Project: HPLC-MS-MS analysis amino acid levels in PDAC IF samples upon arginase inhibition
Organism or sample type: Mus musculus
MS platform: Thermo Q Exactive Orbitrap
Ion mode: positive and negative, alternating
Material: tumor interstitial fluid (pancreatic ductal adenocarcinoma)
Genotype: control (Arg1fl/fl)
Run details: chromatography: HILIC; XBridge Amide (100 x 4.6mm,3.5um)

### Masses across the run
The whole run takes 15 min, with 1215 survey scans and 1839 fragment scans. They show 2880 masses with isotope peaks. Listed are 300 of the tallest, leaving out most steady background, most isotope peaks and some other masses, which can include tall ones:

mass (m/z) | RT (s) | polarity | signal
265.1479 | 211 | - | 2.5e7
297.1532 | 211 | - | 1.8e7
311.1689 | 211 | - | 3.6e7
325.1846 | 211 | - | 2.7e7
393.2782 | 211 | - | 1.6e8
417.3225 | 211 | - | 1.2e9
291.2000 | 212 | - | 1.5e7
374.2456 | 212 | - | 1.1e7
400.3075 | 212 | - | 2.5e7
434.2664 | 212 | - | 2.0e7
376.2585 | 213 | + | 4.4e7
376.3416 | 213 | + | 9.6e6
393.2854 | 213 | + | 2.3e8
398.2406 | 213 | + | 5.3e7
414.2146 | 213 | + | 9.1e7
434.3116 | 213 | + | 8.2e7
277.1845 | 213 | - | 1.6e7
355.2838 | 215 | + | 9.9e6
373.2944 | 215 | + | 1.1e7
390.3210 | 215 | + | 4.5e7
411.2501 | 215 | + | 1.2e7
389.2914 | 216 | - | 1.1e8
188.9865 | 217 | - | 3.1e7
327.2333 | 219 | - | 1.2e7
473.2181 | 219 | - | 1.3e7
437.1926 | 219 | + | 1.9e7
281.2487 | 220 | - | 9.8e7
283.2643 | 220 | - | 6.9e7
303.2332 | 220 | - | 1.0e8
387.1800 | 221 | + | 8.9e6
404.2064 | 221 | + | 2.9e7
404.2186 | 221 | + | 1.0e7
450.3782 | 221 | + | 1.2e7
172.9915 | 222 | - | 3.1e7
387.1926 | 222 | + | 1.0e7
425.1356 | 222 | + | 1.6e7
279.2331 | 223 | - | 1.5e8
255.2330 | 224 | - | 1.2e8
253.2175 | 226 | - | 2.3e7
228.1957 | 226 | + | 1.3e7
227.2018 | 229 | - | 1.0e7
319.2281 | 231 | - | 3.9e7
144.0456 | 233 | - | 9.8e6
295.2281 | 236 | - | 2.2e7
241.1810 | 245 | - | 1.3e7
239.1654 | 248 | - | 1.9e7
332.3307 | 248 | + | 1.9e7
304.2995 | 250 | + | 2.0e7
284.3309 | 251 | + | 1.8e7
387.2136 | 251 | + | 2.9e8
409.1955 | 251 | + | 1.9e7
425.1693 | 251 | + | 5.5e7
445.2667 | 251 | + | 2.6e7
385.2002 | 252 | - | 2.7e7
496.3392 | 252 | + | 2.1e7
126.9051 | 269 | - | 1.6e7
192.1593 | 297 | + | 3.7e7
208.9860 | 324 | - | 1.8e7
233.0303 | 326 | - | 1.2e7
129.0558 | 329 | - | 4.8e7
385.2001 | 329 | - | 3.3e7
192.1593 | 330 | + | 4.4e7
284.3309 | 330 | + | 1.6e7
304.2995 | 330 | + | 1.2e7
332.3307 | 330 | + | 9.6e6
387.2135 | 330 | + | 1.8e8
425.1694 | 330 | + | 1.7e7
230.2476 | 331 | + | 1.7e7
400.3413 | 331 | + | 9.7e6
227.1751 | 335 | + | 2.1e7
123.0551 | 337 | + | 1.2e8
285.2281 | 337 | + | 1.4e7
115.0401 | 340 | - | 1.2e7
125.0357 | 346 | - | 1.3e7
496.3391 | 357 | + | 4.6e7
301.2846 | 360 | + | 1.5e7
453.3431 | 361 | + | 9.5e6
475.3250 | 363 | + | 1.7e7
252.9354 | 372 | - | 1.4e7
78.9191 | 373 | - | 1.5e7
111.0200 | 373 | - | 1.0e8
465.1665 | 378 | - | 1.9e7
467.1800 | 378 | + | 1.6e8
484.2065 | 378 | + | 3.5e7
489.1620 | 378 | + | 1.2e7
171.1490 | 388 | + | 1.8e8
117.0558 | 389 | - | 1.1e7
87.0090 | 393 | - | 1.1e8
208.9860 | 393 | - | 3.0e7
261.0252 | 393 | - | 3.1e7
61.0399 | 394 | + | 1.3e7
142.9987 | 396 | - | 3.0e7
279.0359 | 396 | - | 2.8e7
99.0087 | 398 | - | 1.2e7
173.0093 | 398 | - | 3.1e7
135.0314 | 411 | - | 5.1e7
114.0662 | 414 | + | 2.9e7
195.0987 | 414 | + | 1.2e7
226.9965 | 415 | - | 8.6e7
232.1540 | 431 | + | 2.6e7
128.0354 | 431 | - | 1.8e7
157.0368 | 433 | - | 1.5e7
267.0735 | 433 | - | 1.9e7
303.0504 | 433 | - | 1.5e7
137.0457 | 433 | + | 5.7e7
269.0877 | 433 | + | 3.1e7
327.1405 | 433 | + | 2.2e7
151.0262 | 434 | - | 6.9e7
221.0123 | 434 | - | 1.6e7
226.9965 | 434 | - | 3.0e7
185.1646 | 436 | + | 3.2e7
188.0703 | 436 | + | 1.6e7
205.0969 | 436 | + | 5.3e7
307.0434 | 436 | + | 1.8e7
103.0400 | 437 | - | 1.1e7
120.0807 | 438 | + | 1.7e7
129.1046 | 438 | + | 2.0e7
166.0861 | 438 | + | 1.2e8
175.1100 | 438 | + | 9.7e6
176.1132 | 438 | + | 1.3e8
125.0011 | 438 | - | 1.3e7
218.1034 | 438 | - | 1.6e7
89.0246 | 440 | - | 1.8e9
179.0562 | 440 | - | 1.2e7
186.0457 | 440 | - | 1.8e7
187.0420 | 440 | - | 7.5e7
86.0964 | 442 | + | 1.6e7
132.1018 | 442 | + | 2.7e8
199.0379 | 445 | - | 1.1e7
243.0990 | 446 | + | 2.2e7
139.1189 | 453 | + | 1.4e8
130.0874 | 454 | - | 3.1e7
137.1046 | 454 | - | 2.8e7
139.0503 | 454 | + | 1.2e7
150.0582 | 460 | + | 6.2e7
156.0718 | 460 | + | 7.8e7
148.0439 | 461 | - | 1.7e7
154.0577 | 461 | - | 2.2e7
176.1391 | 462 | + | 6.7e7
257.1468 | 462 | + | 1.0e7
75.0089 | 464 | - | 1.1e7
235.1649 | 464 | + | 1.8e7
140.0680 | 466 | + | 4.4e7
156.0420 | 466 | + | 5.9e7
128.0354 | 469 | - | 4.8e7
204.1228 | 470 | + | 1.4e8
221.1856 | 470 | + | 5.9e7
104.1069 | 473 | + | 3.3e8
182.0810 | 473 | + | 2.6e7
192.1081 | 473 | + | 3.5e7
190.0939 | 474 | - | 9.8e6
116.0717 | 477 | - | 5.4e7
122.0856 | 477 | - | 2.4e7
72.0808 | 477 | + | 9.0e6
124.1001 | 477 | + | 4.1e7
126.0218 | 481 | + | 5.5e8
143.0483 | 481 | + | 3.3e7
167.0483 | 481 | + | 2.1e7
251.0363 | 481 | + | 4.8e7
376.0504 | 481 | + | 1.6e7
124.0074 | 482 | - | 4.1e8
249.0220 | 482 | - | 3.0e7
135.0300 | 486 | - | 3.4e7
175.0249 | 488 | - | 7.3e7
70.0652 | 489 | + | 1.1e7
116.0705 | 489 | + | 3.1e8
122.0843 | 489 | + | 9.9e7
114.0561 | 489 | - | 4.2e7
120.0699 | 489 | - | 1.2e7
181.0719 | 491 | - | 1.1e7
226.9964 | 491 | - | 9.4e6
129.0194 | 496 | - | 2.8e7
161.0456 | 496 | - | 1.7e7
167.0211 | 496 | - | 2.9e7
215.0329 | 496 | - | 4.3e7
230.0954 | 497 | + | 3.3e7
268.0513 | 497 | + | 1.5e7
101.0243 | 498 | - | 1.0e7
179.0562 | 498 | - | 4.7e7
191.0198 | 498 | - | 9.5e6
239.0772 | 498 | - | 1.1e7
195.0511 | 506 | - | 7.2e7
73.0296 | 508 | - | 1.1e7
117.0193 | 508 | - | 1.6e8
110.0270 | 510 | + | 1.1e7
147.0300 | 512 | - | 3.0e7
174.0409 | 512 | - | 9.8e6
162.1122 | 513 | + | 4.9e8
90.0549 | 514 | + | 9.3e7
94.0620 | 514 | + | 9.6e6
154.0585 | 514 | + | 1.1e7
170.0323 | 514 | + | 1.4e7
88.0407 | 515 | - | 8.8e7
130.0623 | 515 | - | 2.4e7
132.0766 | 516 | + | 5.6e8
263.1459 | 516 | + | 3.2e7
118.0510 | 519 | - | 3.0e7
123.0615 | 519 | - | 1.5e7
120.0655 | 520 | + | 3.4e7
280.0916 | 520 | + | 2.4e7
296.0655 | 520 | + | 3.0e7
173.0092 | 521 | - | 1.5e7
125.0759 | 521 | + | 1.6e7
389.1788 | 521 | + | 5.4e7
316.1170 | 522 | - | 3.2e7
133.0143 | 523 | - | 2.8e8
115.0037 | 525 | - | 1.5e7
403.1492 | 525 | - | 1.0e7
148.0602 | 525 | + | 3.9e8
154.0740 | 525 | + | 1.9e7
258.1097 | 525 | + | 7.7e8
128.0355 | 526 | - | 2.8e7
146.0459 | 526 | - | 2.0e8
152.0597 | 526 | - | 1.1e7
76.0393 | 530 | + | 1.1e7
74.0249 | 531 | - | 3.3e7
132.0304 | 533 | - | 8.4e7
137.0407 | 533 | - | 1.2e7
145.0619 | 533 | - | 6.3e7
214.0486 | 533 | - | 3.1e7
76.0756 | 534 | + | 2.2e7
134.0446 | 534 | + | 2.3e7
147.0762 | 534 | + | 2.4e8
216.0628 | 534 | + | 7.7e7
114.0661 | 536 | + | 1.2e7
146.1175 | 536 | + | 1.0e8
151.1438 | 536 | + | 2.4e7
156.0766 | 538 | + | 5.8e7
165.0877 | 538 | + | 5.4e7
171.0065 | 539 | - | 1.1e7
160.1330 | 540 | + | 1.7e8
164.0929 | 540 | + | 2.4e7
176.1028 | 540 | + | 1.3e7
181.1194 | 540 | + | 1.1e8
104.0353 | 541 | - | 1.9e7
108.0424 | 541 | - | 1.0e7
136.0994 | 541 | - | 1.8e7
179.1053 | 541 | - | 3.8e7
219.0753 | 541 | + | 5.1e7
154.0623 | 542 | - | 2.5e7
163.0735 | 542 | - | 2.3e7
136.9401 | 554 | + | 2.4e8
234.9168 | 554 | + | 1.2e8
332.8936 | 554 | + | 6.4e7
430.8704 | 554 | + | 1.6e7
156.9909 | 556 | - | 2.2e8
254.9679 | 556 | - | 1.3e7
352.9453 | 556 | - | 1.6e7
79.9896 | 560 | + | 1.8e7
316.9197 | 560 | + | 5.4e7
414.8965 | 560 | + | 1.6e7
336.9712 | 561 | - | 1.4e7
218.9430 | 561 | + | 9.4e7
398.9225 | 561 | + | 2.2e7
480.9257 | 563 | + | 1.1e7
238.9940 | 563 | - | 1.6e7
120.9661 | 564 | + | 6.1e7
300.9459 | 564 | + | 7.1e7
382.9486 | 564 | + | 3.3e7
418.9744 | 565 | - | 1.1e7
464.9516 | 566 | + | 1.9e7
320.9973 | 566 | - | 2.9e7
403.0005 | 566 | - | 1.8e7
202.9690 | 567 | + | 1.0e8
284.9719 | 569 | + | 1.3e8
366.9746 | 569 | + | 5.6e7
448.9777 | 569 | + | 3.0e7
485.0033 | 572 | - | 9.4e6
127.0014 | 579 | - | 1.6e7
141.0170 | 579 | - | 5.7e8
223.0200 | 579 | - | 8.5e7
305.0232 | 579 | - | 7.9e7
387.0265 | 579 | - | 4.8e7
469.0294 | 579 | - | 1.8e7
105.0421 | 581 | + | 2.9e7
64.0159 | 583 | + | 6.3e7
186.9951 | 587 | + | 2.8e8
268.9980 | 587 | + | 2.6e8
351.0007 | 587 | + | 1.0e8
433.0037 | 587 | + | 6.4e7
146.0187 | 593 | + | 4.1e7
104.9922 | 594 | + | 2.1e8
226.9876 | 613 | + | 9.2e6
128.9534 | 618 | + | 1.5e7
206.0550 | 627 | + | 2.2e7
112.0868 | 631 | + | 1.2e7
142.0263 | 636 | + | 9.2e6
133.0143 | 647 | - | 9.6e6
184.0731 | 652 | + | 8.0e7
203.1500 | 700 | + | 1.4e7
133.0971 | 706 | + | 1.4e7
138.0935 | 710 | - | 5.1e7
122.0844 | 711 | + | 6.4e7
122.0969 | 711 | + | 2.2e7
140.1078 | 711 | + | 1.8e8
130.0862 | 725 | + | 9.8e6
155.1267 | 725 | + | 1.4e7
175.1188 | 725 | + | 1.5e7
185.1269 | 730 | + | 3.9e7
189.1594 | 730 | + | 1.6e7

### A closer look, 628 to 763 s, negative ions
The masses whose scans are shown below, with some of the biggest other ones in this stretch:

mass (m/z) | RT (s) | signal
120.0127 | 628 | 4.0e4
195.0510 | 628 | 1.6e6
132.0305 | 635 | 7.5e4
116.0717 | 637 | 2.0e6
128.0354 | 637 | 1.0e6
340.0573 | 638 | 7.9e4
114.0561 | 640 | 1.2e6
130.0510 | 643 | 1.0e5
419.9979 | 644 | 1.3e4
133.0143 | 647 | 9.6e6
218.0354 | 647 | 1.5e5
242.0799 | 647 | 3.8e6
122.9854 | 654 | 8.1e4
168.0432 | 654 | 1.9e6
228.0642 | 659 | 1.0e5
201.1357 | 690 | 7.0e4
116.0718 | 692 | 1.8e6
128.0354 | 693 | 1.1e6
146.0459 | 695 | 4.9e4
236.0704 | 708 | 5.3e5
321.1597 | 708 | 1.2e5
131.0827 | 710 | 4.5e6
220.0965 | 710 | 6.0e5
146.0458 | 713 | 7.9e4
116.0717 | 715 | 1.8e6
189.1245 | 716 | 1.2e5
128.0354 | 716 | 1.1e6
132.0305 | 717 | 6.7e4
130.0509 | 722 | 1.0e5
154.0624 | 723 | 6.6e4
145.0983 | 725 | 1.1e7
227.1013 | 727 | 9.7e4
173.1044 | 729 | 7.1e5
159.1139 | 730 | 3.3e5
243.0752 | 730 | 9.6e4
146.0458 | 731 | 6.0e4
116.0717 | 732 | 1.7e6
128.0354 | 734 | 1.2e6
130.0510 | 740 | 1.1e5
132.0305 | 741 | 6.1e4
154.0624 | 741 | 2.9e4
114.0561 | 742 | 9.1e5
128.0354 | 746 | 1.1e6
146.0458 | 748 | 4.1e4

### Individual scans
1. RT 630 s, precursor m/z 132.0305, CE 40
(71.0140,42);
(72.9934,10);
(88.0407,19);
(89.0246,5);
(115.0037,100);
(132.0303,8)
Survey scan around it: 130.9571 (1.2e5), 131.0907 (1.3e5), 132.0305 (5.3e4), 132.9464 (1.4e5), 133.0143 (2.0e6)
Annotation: Composition C4H6NO4-; not identified further. Estimated probability 1.00. Class: Carboxylic acids and derivatives.
Assigned peaks:
132.0303 C4H6NO4- (precursor)
115.0037 C4H3O4- (NH3 lost)
89.0246 C3H5O3- (HNCO lost)
88.0407 C3H6NO2- (CO2 lost)
72.9934 C2HO3- (C2H5NO lost)
71.0140 C3H3O2- (CH3NO2 lost)

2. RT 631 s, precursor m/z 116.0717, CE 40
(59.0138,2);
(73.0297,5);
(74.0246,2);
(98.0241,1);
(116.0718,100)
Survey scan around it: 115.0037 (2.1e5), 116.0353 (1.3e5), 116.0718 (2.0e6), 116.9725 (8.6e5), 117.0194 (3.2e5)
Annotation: Composition C5H10NO2-; not identified further. Estimated probability 1.00. Class: Carboxylic acids and derivatives.
Assigned peaks:
116.0718 C5H10NO2- (precursor)
74.0246 C2H4NO2- (C3H6 lost)
73.0297 C3H5O2- (C2H5N lost)
59.0138 C2H3O2- (C3H7N lost)

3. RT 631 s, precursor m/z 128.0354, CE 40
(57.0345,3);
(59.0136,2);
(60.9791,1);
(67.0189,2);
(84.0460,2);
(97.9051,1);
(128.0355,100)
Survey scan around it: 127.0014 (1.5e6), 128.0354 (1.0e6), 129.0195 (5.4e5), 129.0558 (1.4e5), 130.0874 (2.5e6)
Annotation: Composition C5H6NO3-; not identified further. Estimated probability 0.90.
Assigned peaks:
128.0355 C5H6NO3- (precursor)
84.0460 C4H6NO- (CO2 lost)
67.0189 C4H3O- (CH3NO2 lost)
59.0136 C2H3O2- (C3H3NO lost)
57.0345 C3H5O- (C2HNO2 lost)

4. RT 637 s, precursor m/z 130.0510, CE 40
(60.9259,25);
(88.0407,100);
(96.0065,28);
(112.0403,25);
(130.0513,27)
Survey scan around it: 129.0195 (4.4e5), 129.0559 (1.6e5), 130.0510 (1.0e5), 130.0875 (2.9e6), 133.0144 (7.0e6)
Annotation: Composition C5H8NO3-; not identified further. Estimated probability 0.98.
Assigned peaks:
130.0513 C5H8NO3- (precursor)
112.0403 C5H6NO2- (H2O lost)
88.0407 C3H6NO2- (C2H2O lost)

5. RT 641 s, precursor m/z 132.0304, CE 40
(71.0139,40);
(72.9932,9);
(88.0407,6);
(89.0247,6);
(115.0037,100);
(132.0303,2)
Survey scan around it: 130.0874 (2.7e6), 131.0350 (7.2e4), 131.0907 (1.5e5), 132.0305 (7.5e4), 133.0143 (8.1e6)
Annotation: Composition C4H6NO4-; not identified further. Estimated probability 1.00. Class: Carboxylic acids and derivatives.
Assigned peaks:
132.0303 C4H6NO4- (precursor)
115.0037 C4H3O4- (NH3 lost)
89.0247 C3H5O3- (HNCO lost)
88.0407 C3H6NO2- (CO2 lost)
72.9932 C2HO3- (C2H5NO lost)
71.0139 C3H3O2- (CH3NO2 lost)

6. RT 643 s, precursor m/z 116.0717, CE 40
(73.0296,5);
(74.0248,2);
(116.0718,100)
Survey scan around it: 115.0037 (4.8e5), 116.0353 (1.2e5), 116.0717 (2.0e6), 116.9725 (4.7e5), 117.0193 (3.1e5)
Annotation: Composition C5H10NO2-; not identified further. Estimated probability 0.99.
Assigned peaks:
116.0718 C5H10NO2- (precursor)
74.0248 C2H4NO2- (C3H6 lost)
73.0296 C3H5O2- (C2H5N lost)

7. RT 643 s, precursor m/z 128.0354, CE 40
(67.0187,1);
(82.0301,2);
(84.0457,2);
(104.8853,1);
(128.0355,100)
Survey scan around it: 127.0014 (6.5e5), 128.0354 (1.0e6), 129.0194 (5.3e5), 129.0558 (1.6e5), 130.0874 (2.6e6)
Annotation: Composition C5H6NO3-; not identified further. Estimated probability 1.00.
Assigned peaks:
128.0355 C5H6NO3- (precursor)
84.0457 C4H6NO- (CO2 lost)
82.0301 C4H4NO- (CH2O2 lost)
67.0187 C4H3O- (CH3NO2 lost)

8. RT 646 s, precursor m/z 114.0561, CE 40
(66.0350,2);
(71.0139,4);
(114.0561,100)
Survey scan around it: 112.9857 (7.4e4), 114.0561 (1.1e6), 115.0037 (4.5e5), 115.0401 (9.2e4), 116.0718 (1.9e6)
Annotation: Ion C5H8NO2-, likely [M-H]- of C5H9NO2; structure open. Estimated probability 0.99.
Assigned peaks:
114.0561 C5H8NO2- (precursor)
71.0139 C3H3O2- (C2H5N lost)
66.0350 C4H4N- (CH4O2 lost)
Structure candidates for C5H9NO2 [M-H]-, most likely first:
Proline, O=C(O)C1CCCN1 (0.14)
4-methylazetidine-2-carboxylic acid, CC1CC(C(=O)O)N1 (0.11)
3-aminocyclobutane-1-carboxylic acid, NC1CC(C(=O)O)C1 (0.08)
1-methylazetidine-2-carboxylic acid, CN1CCC1C(=O)O (0.04)
2-(ethenylamino)propanoic acid, C=CNC(C)C(=O)O (0.04)
something else (0.59)

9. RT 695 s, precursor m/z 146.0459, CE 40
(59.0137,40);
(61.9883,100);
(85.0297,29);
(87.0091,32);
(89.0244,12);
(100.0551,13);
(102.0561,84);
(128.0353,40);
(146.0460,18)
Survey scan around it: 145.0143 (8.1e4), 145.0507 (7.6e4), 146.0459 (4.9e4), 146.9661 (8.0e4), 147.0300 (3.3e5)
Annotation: Composition C5H8NO4-; not identified further. Estimated probability 1.00. Class: Carboxylic acids and derivatives.
Assigned peaks:
146.0460 C5H8NO4- (precursor)
128.0353 C5H6NO3- (H2O lost)
102.0561 C4H8NO2- (CO2 lost)
89.0244 C3H5O3- (C2H3NO lost)
87.0091 C3H3O3- (C2H5NO lost)
85.0297 C4H5O2- (CH3NO2 lost)
59.0137 C2H3O2- (C3H5NO2 lost)

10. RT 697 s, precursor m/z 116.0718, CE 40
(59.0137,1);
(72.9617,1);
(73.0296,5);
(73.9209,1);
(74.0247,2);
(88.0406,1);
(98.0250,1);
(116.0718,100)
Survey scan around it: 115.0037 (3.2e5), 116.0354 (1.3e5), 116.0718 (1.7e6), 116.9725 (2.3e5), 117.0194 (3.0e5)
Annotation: Composition C5H10NO2-; not identified further. Estimated probability 1.00. Class: Carboxylic acids and derivatives.
Assigned peaks:
116.0718 C5H10NO2- (precursor)
88.0406 C3H6NO2- (C2H4 lost)
74.0247 C2H4NO2- (C3H6 lost)
73.0296 C3H5O2- (C2H5N lost)
59.0137 C2H3O2- (C3H7N lost)

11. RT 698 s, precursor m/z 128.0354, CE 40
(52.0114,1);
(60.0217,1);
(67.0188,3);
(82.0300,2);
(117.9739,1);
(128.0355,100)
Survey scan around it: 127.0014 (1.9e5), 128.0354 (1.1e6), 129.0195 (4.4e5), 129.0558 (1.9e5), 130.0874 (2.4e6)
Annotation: Composition C5H6NO3-; not identified further. Estimated probability 0.92.
Assigned peaks:
128.0355 C5H6NO3- (precursor)
82.0300 C4H4NO- (CH2O2 lost)
67.0188 C4H3O- (CH3NO2 lost)

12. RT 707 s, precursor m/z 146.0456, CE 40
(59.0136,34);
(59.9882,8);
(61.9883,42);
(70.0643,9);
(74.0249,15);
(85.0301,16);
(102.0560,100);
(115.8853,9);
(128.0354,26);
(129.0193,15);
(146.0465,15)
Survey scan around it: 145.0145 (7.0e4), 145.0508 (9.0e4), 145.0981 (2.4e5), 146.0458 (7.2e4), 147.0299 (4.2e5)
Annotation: Composition C5H8NO4-; not identified further. Estimated probability 1.00. Class: Carboxylic acids and derivatives.
Assigned peaks:
146.0465 C5H8NO4- (precursor)
129.0193 C5H5O4- (NH3 lost)
128.0354 C5H6NO3- (H2O lost)
102.0560 C4H8NO2- (CO2 lost)
85.0301 C4H5O2- (CH3NO2 lost)
74.0249 C2H4NO2- (C3H4O2 lost)
59.0136 C2H3O2- (C3H5NO2 lost)

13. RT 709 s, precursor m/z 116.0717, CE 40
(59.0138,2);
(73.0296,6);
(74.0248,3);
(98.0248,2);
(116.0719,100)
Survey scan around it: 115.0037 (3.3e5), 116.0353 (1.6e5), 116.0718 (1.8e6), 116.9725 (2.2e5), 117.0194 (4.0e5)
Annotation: Composition C5H10NO2-; not identified further. Estimated probability 1.00. Class: Carboxylic acids and derivatives.
Assigned peaks:
116.0719 C5H10NO2- (precursor)
74.0248 C2H4NO2- (C3H6 lost)
73.0296 C3H5O2- (C2H5N lost)
59.0138 C2H3O2- (C3H7N lost)

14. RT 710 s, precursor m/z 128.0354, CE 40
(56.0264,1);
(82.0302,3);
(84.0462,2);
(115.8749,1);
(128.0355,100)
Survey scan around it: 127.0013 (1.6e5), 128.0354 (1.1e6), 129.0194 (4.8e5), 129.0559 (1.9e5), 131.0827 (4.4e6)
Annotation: Composition C5H6NO3-; not identified further. Estimated probability 1.00.
Assigned peaks:
128.0355 C5H6NO3- (precursor)
84.0462 C4H6NO- (CO2 lost)
82.0302 C4H4NO- (CH2O2 lost)

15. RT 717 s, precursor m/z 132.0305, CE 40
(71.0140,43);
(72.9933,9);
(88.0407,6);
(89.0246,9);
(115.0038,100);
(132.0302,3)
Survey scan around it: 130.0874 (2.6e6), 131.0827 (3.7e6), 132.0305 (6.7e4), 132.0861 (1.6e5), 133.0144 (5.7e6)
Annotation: Composition C4H6NO4-; not identified further. Estimated probability 1.00. Class: Carboxylic acids and derivatives.
Assigned peaks:
132.0302 C4H6NO4- (precursor)
115.0038 C4H3O4- (NH3 lost)
89.0246 C3H5O3- (HNCO lost)
88.0407 C3H6NO2- (CO2 lost)
72.9933 C2HO3- (C2H5NO lost)
71.0140 C3H3O2- (CH3NO2 lost)

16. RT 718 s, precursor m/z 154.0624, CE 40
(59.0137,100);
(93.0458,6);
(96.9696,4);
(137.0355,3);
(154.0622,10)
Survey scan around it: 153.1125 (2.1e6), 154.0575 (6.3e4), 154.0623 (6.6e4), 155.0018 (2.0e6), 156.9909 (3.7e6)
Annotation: Composition C6H8N3O2-; not identified further. Estimated probability 0.99. Class: Carboxylic acids and derivatives.
Assigned peaks:
154.0622 C6H8N3O2- (precursor)
93.0458 C5H5N2- (CH3NO2 lost)
59.0137 C2H3O2- (C4H5N3 lost)

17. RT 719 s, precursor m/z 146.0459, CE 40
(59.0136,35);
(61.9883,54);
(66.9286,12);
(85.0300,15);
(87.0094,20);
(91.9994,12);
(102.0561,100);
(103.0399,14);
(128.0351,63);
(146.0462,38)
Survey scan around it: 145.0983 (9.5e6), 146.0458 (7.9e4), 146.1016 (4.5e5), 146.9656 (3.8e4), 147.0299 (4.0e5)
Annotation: Composition C5H8NO4-; not identified further. Estimated probability 1.00. Class: Carboxylic acids and derivatives.
Assigned peaks:
146.0462 C5H8NO4- (precursor)
128.0351 C5H6NO3- (H2O lost)
103.0399 C4H7O3- (HNCO lost)
102.0561 C4H8NO2- (CO2 lost)
91.9994 CH2NO4- (C4H6 lost)
87.0094 C3H3O3- (C2H5NO lost)
85.0300 C4H5O2- (CH3NO2 lost)
59.0136 C2H3O2- (C3H5NO2 lost)

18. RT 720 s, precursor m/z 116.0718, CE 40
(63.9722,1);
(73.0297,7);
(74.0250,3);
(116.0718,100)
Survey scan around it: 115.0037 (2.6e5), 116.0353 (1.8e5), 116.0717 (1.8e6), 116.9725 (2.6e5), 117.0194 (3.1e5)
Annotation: Composition C5H10NO2-; not identified further. Estimated probability 0.93.
Assigned peaks:
116.0718 C5H10NO2- (precursor)
74.0250 C2H4NO2- (C3H6 lost)
73.0297 C3H5O2- (C2H5N lost)

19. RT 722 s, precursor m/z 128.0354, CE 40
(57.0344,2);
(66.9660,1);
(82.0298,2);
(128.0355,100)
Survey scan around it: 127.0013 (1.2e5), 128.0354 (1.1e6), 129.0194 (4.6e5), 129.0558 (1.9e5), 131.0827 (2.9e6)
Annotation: Composition C5H6NO3-; not identified further. Estimated probability 0.92.
Assigned peaks:
128.0355 C5H6NO3- (precursor)
82.0298 C4H4NO- (CH2O2 lost)
57.0344 C3H5O- (C2HNO2 lost)

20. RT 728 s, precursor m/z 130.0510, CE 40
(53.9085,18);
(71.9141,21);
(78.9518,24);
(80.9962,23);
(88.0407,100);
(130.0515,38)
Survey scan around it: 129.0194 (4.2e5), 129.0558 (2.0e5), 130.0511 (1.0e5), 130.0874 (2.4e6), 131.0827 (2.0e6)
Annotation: Composition C5H8NO3-; not identified further. Estimated probability 0.98.
Assigned peaks:
130.0515 C5H8NO3- (precursor)
88.0407 C3H6NO2- (C2H2O lost)

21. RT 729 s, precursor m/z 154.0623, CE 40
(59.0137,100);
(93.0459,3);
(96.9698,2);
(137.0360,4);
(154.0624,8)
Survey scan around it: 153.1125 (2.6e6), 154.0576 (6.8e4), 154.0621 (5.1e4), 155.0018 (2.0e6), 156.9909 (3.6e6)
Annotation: Composition C6H8N3O2-; not identified further. Estimated probability 0.99. Class: Carboxylic acids and derivatives.
Assigned peaks:
154.0624 C6H8N3O2- (precursor)
137.0360 C6H5N2O2- (NH3 lost)
59.0137 C2H3O2- (C4H5N3 lost)

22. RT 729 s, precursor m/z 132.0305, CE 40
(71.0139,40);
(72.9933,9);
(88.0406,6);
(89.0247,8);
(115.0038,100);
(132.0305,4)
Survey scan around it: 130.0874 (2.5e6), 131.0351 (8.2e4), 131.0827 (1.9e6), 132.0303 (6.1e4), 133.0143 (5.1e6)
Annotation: Composition C4H6NO4-; not identified further. Estimated probability 1.00. Class: Carboxylic acids and derivatives.
Assigned peaks:
132.0305 C4H6NO4- (precursor)
115.0038 C4H3O4- (NH3 lost)
89.0247 C3H5O3- (HNCO lost)
88.0406 C3H6NO2- (CO2 lost)
72.9933 C2HO3- (C2H5NO lost)
71.0139 C3H3O2- (CH3NO2 lost)

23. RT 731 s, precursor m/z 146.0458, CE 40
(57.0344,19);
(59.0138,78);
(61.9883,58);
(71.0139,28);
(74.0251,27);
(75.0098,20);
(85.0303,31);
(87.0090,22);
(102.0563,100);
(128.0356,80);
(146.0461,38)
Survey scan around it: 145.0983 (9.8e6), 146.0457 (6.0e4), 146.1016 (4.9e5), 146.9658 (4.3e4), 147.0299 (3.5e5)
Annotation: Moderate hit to glutamic acid, NC(CCC(=O)O)C(=O)O; C5H9NO4 as [M-H]-. The formula is firmer than the structure. Compound class: Organic acids and derivatives / Carboxylic acids and derivatives.
Assigned peaks:
146.0461 C5H8NO4- (precursor)
128.0356 C5H6NO3- (H2O lost)
102.0563 C4H8NO2- (CO2 lost)
74.0251 C2H4NO2- (C3H4O2 lost)
71.0139 C3H3O2- (C2H5NO2 lost)
59.0138 C2H3O2- (C3H5NO2 lost)
57.0344 C3H5O- (C2H3NO3 lost)

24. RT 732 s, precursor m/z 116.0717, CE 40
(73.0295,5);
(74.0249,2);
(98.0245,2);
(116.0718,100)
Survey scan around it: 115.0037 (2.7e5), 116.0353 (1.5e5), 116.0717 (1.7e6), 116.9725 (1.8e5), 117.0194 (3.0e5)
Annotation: Composition C5H10NO2-; not identified further. Estimated probability 1.00. Class: Carboxylic acids and derivatives.
Assigned peaks:
116.0718 C5H10NO2- (precursor)
74.0249 C2H4NO2- (C3H6 lost)
73.0295 C3H5O2- (C2H5N lost)

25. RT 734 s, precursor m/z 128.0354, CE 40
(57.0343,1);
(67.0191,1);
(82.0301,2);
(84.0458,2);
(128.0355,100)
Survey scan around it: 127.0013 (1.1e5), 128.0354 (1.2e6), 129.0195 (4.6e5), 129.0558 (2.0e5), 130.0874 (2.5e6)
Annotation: Composition C5H6NO3-; not identified further. Estimated probability 1.00. Class: Carboxylic acids and derivatives.
Assigned peaks:
128.0355 C5H6NO3- (precursor)
84.0458 C4H6NO- (CO2 lost)
82.0301 C4H4NO- (CH2O2 lost)
67.0191 C4H3O- (CH3NO2 lost)
57.0343 C3H5O- (C2HNO2 lost)

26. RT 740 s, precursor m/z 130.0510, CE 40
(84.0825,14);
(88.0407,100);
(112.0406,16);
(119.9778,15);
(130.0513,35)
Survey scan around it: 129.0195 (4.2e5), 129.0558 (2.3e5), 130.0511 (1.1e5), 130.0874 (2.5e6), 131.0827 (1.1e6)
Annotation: Composition C5H8NO3-; not identified further. Estimated probability 1.00.
Assigned peaks:
130.0513 C5H8NO3- (precursor)
112.0406 C5H6NO2- (H2O lost)
88.0407 C3H6NO2- (C2H2O lost)

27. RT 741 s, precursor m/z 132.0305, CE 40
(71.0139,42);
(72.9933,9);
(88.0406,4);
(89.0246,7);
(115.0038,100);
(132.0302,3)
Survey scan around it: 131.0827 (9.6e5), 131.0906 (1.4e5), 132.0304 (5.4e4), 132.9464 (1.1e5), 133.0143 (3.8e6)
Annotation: Composition C4H6NO4-; not identified further. Estimated probability 1.00. Class: Carboxylic acids and derivatives.
Assigned peaks:
132.0302 C4H6NO4- (precursor)
115.0038 C4H3O4- (NH3 lost)
89.0246 C3H5O3- (HNCO lost)
72.9933 C2HO3- (C2H5NO lost)
71.0139 C3H3O2- (CH3NO2 lost)

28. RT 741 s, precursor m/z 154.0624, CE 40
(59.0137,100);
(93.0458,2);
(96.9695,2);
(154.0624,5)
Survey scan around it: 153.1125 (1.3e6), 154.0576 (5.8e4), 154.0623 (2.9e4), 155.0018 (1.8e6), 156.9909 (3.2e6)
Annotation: Composition C6H8N3O2-; not identified further. Estimated probability 0.99. Class: Carboxylic acids and derivatives.
Assigned peaks:
154.0624 C6H8N3O2- (precursor)
59.0137 C2H3O2- (C4H5N3 lost)

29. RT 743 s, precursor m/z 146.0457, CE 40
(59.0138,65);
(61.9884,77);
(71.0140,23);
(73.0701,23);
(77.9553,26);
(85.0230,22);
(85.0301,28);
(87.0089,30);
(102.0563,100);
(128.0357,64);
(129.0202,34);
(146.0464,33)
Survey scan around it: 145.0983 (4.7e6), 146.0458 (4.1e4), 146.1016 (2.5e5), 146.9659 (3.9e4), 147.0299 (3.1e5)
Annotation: Composition C5H8NO4-; not identified further. Estimated probability 1.00. Class: Carboxylic acids and derivatives.
Assigned peaks:
146.0464 C5H8NO4- (precursor)
129.0202 C5H5O4- (NH3 lost)
128.0357 C5H6NO3- (H2O lost)
102.0563 C4H8NO2- (CO2 lost)
87.0089 C3H3O3- (C2H5NO lost)
85.0301 C4H5O2- (CH3NO2 lost)
71.0140 C3H3O2- (C2H5NO2 lost)
59.0138 C2H3O2- (C3H5NO2 lost)

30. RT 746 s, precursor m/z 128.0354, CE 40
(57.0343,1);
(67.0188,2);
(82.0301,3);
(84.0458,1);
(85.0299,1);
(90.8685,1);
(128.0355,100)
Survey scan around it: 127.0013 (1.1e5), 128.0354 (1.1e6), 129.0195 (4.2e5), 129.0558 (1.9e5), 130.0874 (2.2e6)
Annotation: Composition C5H6NO3-; not identified further. Estimated probability 0.99.
Assigned peaks:
128.0355 C5H6NO3- (precursor)
85.0299 C4H5O2- (HNCO lost)
84.0458 C4H6NO- (CO2 lost)
82.0301 C4H4NO- (CH2O2 lost)
67.0188 C4H3O- (CH3NO2 lost)
57.0343 C3H5O- (C2HNO2 lost)

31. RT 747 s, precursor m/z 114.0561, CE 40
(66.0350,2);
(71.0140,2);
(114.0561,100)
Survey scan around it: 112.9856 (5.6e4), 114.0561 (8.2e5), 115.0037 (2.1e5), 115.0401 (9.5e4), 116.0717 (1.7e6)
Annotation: Ion C5H8NO2-, likely [M-H]- of C5H9NO2; structure open. Estimated probability 0.99.
Assigned peaks:
114.0561 C5H8NO2- (precursor)
71.0140 C3H3O2- (C2H5N lost)
66.0350 C4H4N- (CH4O2 lost)
Structure candidates for C5H9NO2 [M-H]-, most likely first:
Proline, O=C(O)C1CCCN1 (0.14)
4-methylazetidine-2-carboxylic acid, CC1CC(C(=O)O)N1 (0.11)
3-aminocyclobutane-1-carboxylic acid, NC1CC(C(=O)O)C1 (0.08)
1-methylazetidine-2-carboxylic acid, CN1CCC1C(=O)O (0.04)
2-(ethenylamino)propanoic acid, C=CNC(C)C(=O)O (0.04)
something else (0.59)

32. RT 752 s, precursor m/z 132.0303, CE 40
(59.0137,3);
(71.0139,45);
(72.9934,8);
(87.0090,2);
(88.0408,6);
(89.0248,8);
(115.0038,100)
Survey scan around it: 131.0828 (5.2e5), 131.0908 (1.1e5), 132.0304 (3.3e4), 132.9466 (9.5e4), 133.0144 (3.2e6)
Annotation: Composition C4H6NO4-; not identified further. Estimated probability 1.00. Class: Carboxylic acids and derivatives.
Assigned peaks:
115.0038 C4H3O4- (NH3 lost)
89.0248 C3H5O3- (HNCO lost)
88.0408 C3H6NO2- (CO2 lost)
72.9934 C2HO3- (C2H5NO lost)
71.0139 C3H3O2- (CH3NO2 lost)

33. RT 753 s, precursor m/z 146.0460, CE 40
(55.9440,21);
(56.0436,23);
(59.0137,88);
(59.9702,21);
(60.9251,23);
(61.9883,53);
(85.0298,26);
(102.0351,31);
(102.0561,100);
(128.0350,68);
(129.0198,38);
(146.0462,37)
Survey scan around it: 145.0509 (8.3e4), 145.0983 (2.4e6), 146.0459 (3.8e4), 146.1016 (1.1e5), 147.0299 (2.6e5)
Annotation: Composition C5H8NO4-; not identified further. Estimated probability 1.00. Class: Carboxylic acids and derivatives.
Assigned peaks:
146.0462 C5H8NO4- (precursor)
129.0198 C5H5O4- (NH3 lost)
128.0350 C5H6NO3- (H2O lost)
102.0561 C4H8NO2- (CO2 lost)
85.0298 C4H5O2- (CH3NO2 lost)
59.0137 C2H3O2- (C3H5NO2 lost)

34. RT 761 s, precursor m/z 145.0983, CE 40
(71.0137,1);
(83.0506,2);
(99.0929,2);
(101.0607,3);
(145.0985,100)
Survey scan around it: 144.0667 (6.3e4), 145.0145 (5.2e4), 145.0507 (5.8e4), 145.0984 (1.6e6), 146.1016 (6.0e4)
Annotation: Composition C6H13N2O2-; not identified further. Estimated probability 1.00.
Assigned peaks:
145.0985 C6H13N2O2- (precursor)
101.0607 C5H9O2- (CH4N2 lost)
99.0929 C5H11N2- (CH2O2 lost)
83.0506 C5H7O- (CH6N2O lost)
71.0137 C3H3O2- (C3H10N2 lost)

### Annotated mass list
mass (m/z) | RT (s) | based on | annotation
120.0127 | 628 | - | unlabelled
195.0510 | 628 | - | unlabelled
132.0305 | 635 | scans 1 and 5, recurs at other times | C4H6NO4- (perhaps background, or a peak's tail)
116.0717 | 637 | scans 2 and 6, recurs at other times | C5H10NO2- (perhaps background, or a peak's tail)
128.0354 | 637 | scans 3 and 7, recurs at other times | C5H6NO3- (perhaps background, or a peak's tail)
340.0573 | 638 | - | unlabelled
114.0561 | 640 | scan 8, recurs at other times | probably C5H9NO2 [M-H]- (perhaps background, or a peak's tail)
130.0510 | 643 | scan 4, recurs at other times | C5H8NO3- (perhaps background, or a peak's tail)
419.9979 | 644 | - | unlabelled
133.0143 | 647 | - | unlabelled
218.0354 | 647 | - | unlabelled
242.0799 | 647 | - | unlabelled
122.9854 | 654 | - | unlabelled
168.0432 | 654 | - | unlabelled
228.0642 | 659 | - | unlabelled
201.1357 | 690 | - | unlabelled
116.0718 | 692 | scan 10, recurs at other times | C5H10NO2- (perhaps background, or a peak's tail)
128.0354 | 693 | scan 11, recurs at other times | C5H6NO3- (perhaps background, or a peak's tail)
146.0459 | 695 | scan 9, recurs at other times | C5H8NO4- (perhaps background, or a peak's tail)
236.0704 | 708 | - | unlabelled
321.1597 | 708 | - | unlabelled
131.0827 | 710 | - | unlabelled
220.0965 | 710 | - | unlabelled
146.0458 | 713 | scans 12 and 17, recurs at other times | C5H8NO4- (perhaps background, or a peak's tail)
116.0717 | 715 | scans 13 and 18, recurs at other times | C5H10NO2- (perhaps background, or a peak's tail)
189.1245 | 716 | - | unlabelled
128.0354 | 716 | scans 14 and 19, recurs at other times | C5H6NO3- (perhaps background, or a peak's tail)
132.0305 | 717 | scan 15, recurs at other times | C4H6NO4- (perhaps background, or a peak's tail)
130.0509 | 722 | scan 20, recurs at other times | C5H8NO3- (perhaps background, or a peak's tail)
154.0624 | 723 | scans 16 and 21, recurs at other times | C6H8N3O2- (perhaps background, or a peak's tail)
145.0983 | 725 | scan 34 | C6H13N2O2-
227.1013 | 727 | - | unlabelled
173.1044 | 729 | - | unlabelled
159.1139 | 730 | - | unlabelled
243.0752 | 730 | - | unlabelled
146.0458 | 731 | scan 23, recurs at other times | tentatively glutamic acid or an isomer, C5H9NO4 [M-H]- (perhaps background, or a peak's tail)
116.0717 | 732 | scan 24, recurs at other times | C5H10NO2- (perhaps background, or a peak's tail)
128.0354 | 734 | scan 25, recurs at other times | C5H6NO3- (perhaps background, or a peak's tail)
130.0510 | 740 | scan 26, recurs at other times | C5H8NO3- (perhaps background, or a peak's tail)
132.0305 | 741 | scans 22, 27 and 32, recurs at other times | C4H6NO4- (perhaps background, or a peak's tail)
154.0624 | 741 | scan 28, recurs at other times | C6H8N3O2- (perhaps background, or a peak's tail)
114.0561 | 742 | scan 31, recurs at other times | probably C5H9NO2 [M-H]- (perhaps background, or a peak's tail)
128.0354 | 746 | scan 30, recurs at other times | C5H6NO3- (perhaps background, or a peak's tail)
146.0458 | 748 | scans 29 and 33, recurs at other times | C5H8NO4- (perhaps background, or a peak's tail)